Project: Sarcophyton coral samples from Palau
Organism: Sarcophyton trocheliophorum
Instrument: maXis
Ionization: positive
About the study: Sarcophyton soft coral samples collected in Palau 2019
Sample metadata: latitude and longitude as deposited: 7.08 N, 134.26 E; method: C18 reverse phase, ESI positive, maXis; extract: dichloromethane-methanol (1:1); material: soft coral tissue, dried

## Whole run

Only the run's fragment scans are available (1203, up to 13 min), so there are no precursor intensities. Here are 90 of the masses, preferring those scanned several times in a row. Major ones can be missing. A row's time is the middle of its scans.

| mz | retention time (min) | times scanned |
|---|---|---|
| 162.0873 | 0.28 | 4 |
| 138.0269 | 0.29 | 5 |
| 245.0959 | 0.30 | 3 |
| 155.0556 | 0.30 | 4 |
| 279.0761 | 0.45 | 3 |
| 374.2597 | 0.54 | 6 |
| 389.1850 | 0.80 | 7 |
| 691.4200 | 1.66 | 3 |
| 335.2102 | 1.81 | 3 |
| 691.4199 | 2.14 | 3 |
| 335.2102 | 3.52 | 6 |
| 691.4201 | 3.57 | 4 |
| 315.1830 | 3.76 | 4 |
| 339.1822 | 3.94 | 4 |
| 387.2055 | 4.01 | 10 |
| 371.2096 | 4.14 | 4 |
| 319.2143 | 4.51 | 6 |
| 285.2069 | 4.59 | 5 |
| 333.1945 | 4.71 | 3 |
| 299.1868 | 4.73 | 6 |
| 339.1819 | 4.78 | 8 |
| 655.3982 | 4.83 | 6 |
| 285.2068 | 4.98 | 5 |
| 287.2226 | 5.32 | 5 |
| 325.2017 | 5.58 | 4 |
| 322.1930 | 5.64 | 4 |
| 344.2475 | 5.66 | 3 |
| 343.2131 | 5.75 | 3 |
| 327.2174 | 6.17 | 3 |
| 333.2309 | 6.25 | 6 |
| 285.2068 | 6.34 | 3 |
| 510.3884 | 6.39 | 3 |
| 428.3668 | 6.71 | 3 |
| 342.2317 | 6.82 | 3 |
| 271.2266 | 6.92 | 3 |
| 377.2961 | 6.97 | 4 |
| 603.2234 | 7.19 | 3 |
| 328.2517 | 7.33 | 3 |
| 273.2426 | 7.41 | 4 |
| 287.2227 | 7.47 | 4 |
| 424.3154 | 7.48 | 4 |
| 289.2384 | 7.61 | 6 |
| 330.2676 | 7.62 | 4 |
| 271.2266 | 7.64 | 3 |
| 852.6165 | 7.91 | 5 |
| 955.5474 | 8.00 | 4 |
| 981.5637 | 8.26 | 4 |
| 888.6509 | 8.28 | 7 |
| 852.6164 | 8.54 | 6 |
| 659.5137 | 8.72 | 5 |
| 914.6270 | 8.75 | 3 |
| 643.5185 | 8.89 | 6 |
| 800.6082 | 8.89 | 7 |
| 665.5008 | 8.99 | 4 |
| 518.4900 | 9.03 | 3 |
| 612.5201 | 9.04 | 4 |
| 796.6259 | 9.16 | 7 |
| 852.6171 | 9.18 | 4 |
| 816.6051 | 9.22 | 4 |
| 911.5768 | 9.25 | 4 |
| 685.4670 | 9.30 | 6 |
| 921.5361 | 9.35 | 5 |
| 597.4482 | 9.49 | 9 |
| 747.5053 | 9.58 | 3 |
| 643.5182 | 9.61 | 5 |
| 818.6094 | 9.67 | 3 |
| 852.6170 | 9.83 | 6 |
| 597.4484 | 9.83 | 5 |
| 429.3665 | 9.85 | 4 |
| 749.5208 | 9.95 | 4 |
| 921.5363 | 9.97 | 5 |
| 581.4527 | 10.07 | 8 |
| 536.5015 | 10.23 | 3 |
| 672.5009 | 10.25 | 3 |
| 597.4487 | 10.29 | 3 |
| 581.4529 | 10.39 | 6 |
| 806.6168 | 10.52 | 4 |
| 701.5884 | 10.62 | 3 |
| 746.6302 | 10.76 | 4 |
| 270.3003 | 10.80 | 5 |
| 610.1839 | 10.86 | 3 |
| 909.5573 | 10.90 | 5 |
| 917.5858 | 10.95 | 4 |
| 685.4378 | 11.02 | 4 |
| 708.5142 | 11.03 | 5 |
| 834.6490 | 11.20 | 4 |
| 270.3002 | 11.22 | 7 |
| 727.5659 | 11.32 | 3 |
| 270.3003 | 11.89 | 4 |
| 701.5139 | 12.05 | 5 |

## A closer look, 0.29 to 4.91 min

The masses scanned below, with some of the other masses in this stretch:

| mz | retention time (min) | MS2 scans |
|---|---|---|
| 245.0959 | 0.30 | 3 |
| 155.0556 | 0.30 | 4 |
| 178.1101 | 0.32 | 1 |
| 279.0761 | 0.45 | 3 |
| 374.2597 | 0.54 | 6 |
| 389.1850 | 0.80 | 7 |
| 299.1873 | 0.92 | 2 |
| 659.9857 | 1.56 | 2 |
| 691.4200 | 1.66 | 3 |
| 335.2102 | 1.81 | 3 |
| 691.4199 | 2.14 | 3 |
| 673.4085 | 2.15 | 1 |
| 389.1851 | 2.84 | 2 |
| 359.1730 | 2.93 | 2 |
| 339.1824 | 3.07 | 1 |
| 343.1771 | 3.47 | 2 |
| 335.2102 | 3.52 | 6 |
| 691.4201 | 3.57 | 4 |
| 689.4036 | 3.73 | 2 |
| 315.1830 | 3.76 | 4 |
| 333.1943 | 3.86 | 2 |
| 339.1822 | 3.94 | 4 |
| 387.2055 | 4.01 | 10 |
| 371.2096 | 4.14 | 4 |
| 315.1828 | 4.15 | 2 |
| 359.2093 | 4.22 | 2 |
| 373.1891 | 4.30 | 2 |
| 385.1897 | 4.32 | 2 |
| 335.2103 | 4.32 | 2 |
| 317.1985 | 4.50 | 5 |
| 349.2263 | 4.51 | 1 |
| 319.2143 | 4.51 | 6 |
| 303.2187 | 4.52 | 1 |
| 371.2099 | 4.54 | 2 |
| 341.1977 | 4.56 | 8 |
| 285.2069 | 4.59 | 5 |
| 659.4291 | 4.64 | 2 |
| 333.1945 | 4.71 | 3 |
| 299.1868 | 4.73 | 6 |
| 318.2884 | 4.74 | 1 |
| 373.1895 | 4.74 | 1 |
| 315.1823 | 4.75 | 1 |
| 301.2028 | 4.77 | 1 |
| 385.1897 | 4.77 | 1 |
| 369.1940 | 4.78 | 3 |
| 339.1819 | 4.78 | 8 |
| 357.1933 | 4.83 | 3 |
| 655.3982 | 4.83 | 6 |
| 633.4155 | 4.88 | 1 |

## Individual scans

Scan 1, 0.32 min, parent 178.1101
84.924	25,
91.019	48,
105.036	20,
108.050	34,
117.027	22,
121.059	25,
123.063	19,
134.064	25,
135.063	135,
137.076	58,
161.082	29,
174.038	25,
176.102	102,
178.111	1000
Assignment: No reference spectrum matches. No formula scored well. Losses from the precursor: NH3 to 161.082. Small ions: 161.082 C8H9N4+.

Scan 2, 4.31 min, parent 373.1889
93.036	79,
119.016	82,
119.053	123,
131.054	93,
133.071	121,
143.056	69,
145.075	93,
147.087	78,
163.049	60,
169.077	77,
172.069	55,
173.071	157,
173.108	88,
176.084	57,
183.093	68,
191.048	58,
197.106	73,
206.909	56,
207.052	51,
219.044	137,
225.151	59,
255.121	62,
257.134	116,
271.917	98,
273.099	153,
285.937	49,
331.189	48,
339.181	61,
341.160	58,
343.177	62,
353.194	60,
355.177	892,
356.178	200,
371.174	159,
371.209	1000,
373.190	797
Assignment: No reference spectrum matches. No formula scored well. Losses from the precursor: H2O to 355.177. Small ions: 173.108 C11H13N2+.

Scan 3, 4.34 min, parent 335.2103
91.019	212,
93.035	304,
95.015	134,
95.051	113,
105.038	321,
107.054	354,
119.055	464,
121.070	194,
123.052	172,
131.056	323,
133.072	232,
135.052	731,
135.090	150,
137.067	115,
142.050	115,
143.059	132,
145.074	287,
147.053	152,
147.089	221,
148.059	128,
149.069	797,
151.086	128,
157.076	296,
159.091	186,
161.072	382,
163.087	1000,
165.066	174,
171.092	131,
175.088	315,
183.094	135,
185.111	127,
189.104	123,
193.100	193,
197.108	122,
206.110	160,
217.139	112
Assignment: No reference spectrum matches. No formula scored well. Small ions: 171.092 C11H11N2+, 157.076 C10H9N2+.

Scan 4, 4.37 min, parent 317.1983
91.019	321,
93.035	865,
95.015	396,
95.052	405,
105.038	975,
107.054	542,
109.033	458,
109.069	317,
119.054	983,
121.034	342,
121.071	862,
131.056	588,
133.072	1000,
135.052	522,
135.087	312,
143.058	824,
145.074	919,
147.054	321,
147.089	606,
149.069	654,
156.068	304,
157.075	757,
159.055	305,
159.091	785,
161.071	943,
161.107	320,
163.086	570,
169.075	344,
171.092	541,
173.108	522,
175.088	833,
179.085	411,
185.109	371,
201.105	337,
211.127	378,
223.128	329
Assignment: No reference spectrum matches. No formula scored well. Small ions: 171.092 C11H11N2+, 161.107 C10H13N2+.

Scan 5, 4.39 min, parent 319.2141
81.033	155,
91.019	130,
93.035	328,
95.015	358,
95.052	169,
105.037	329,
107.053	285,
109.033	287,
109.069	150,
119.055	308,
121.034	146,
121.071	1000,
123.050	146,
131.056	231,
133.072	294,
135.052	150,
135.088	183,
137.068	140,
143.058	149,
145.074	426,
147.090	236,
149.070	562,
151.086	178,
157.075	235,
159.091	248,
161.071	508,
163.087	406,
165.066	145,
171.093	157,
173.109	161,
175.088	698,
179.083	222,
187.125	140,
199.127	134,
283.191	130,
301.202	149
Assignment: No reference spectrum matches. No formula scored well. Losses from the precursor: H2O to 301.202. Small ions: 157.075 C10H9N2+.

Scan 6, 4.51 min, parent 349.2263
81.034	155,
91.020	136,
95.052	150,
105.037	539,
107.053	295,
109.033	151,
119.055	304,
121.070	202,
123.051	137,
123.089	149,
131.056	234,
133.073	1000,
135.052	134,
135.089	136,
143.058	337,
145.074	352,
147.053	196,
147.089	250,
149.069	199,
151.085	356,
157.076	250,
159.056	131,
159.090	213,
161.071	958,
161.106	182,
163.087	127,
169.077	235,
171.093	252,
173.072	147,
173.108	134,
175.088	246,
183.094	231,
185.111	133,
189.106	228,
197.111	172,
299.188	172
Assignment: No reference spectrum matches. No formula scored well. Small ions: 173.108 C11H13N2+, 157.076 C10H9N2+, 81.034 C5H5O+.

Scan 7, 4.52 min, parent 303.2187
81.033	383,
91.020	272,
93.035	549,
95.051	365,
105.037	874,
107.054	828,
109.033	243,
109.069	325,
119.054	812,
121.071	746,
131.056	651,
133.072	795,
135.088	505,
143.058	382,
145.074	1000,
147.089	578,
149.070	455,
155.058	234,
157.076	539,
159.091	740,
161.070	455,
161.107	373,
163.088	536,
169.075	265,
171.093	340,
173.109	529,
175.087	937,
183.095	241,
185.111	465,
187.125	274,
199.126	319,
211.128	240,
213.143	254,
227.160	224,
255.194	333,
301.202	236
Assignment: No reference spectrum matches. No formula scored well. Small ions: 161.107 C10H13N2+, 157.076 C10H9N2+.

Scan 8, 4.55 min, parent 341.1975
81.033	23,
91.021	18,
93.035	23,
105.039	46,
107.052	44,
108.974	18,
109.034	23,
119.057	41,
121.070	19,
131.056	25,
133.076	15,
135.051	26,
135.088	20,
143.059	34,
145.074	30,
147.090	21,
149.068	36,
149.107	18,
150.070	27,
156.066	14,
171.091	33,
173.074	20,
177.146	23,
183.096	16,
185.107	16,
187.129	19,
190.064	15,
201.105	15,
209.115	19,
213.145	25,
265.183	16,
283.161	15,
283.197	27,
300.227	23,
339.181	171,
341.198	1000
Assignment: Tentative composition C18H29O6+. Possibly formed in the source.

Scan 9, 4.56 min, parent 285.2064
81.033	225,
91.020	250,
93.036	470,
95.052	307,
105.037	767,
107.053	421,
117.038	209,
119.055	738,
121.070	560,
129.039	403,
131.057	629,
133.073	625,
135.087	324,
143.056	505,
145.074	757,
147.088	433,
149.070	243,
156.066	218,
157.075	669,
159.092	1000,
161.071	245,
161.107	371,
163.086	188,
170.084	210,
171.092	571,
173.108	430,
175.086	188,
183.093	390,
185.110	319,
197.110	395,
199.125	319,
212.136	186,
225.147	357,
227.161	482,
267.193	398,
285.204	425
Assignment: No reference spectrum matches. No formula scored well. Small ions: 171.092 C11H11N2+, 161.107 C10H13N2+.

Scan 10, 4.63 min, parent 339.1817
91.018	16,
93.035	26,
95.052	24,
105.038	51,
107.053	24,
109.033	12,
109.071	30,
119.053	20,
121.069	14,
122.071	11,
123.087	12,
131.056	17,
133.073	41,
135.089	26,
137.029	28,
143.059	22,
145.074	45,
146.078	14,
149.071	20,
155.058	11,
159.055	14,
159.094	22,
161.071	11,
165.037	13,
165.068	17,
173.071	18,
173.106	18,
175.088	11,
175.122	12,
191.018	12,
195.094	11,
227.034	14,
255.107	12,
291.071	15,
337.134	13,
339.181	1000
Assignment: Tentative composition C19H23N4O2+. This scan alone may not settle the call.

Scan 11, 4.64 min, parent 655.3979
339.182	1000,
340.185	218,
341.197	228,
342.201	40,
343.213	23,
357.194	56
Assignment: Composition C40H56NaO6+; not identified further.

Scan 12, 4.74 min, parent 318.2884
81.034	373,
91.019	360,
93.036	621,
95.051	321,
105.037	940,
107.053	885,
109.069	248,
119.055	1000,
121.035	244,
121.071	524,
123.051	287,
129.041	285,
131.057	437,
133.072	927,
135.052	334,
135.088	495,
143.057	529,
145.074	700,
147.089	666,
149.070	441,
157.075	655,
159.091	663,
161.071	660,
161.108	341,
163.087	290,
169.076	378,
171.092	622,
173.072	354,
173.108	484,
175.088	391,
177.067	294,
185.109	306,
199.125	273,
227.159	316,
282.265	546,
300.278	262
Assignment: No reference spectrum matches. No formula scored well. Losses from the precursor: H2O to 300.278. Small ions: 81.034 C5H5O+.

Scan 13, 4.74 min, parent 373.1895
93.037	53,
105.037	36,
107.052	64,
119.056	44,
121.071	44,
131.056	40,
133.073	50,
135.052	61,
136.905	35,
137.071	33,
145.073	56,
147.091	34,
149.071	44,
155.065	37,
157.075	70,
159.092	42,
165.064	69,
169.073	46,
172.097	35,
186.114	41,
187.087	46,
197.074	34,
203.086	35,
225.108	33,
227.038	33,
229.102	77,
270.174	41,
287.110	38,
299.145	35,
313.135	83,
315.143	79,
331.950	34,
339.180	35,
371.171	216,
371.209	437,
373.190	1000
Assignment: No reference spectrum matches. No formula scored well. Small ions: 172.097 C8H14NO3+, 137.071 C7H9N2O+.

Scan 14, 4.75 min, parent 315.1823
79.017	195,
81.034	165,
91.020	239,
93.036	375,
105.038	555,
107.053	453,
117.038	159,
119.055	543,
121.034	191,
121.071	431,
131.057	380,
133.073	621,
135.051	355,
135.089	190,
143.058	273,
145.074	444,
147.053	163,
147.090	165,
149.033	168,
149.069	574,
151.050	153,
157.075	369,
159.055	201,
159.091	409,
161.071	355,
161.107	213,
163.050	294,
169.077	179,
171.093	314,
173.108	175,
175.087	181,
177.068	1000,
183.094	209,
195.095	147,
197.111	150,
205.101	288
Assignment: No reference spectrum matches. No formula scored well. Small ions: 161.107 C10H13N2+, 81.034 C5H5O+, 79.017 C5H3O+.

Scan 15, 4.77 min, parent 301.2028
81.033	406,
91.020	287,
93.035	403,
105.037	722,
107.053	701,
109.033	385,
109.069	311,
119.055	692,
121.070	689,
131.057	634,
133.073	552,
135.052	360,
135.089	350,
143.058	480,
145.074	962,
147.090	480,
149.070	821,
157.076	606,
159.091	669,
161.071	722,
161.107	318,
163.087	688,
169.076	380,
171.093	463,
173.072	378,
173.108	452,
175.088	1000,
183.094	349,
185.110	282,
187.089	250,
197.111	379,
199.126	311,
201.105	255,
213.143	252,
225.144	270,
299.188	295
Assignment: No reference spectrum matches. No formula scored well. Small ions: 161.107 C10H13N2+, 157.076 C10H9N2+, 81.033 C5H5O+.

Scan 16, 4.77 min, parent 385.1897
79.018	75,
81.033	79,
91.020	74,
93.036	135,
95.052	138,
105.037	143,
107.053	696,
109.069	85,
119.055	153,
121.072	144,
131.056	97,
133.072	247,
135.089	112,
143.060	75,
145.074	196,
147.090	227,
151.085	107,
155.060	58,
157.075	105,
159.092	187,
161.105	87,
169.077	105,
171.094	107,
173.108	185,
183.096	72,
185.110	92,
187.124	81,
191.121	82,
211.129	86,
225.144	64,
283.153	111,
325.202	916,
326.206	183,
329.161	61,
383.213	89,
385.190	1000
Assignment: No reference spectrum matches. No formula scored well. Small ions: 157.075 C10H9N2+, 143.060 C9H7N2+, 81.033 C5H5O+, 79.018 C5H3O+.

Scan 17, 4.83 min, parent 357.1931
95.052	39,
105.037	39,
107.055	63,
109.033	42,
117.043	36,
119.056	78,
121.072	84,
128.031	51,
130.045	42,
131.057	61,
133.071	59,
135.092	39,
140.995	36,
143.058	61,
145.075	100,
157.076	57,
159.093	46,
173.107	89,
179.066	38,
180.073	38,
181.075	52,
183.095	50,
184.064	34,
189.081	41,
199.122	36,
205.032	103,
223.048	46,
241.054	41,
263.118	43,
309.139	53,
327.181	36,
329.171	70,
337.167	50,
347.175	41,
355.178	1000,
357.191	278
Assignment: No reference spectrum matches. No formula scored well. Small ions: 173.107 C11H13N2+, 157.076 C10H9N2+.

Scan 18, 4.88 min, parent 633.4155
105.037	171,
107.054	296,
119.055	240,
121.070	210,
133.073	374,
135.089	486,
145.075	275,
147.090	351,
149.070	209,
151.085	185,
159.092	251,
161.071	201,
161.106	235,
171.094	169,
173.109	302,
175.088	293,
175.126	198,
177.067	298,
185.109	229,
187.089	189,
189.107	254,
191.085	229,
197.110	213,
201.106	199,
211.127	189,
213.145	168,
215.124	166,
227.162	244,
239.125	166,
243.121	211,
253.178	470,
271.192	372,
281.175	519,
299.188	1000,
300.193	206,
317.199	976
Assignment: Composition C40H57O6+; not identified further. This ion alone may not settle the call. Some main peaks are unassigned, so the spectrum may be mixed.

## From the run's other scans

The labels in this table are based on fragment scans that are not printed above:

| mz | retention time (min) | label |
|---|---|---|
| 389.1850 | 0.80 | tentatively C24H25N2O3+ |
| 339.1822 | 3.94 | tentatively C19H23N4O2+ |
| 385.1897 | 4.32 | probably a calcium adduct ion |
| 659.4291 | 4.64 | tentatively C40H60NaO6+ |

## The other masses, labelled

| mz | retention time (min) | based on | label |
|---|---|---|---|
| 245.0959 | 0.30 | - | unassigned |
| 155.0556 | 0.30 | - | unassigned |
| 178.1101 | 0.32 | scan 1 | unassigned |
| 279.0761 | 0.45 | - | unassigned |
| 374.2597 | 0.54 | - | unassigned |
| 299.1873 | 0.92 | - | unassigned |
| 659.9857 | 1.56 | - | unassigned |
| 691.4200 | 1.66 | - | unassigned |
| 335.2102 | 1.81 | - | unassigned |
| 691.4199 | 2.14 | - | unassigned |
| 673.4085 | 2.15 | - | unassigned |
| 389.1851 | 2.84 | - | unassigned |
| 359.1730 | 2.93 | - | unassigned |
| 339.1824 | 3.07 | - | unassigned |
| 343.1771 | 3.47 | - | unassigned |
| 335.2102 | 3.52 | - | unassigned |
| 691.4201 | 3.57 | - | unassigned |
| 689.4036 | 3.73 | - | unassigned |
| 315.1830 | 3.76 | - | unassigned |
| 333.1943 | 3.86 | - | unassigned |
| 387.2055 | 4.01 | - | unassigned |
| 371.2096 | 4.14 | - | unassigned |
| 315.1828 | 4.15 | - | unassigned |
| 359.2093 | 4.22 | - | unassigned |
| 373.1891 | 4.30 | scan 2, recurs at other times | unassigned (perhaps background, or a peak's tail) |
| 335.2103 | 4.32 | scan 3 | unassigned |
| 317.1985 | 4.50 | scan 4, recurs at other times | unassigned (perhaps background, or a peak's tail) |
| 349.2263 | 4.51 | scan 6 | unassigned |
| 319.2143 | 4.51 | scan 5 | unassigned |
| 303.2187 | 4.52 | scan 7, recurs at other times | unassigned (perhaps background, or a peak's tail) |
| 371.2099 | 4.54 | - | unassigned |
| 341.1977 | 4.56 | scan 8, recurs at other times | tentatively C18H29O6+ (perhaps background, or a peak's tail) |
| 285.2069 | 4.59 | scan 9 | unassigned |
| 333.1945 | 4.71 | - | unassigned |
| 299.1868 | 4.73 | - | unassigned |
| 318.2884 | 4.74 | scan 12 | unassigned |
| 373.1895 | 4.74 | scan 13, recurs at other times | unassigned (perhaps background, or a peak's tail) |
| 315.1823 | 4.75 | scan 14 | unassigned |
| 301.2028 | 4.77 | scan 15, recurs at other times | unassigned (perhaps background, or a peak's tail) |
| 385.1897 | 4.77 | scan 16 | unassigned |
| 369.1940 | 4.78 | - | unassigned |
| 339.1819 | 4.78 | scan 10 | tentatively C19H23N4O2+ |
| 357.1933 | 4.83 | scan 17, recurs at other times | unassigned (perhaps background, or a peak's tail) |
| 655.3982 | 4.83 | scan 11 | probably C40H56NaO6+ |
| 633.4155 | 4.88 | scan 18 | probably C40H57O6+ (the spectrum may be mixed) |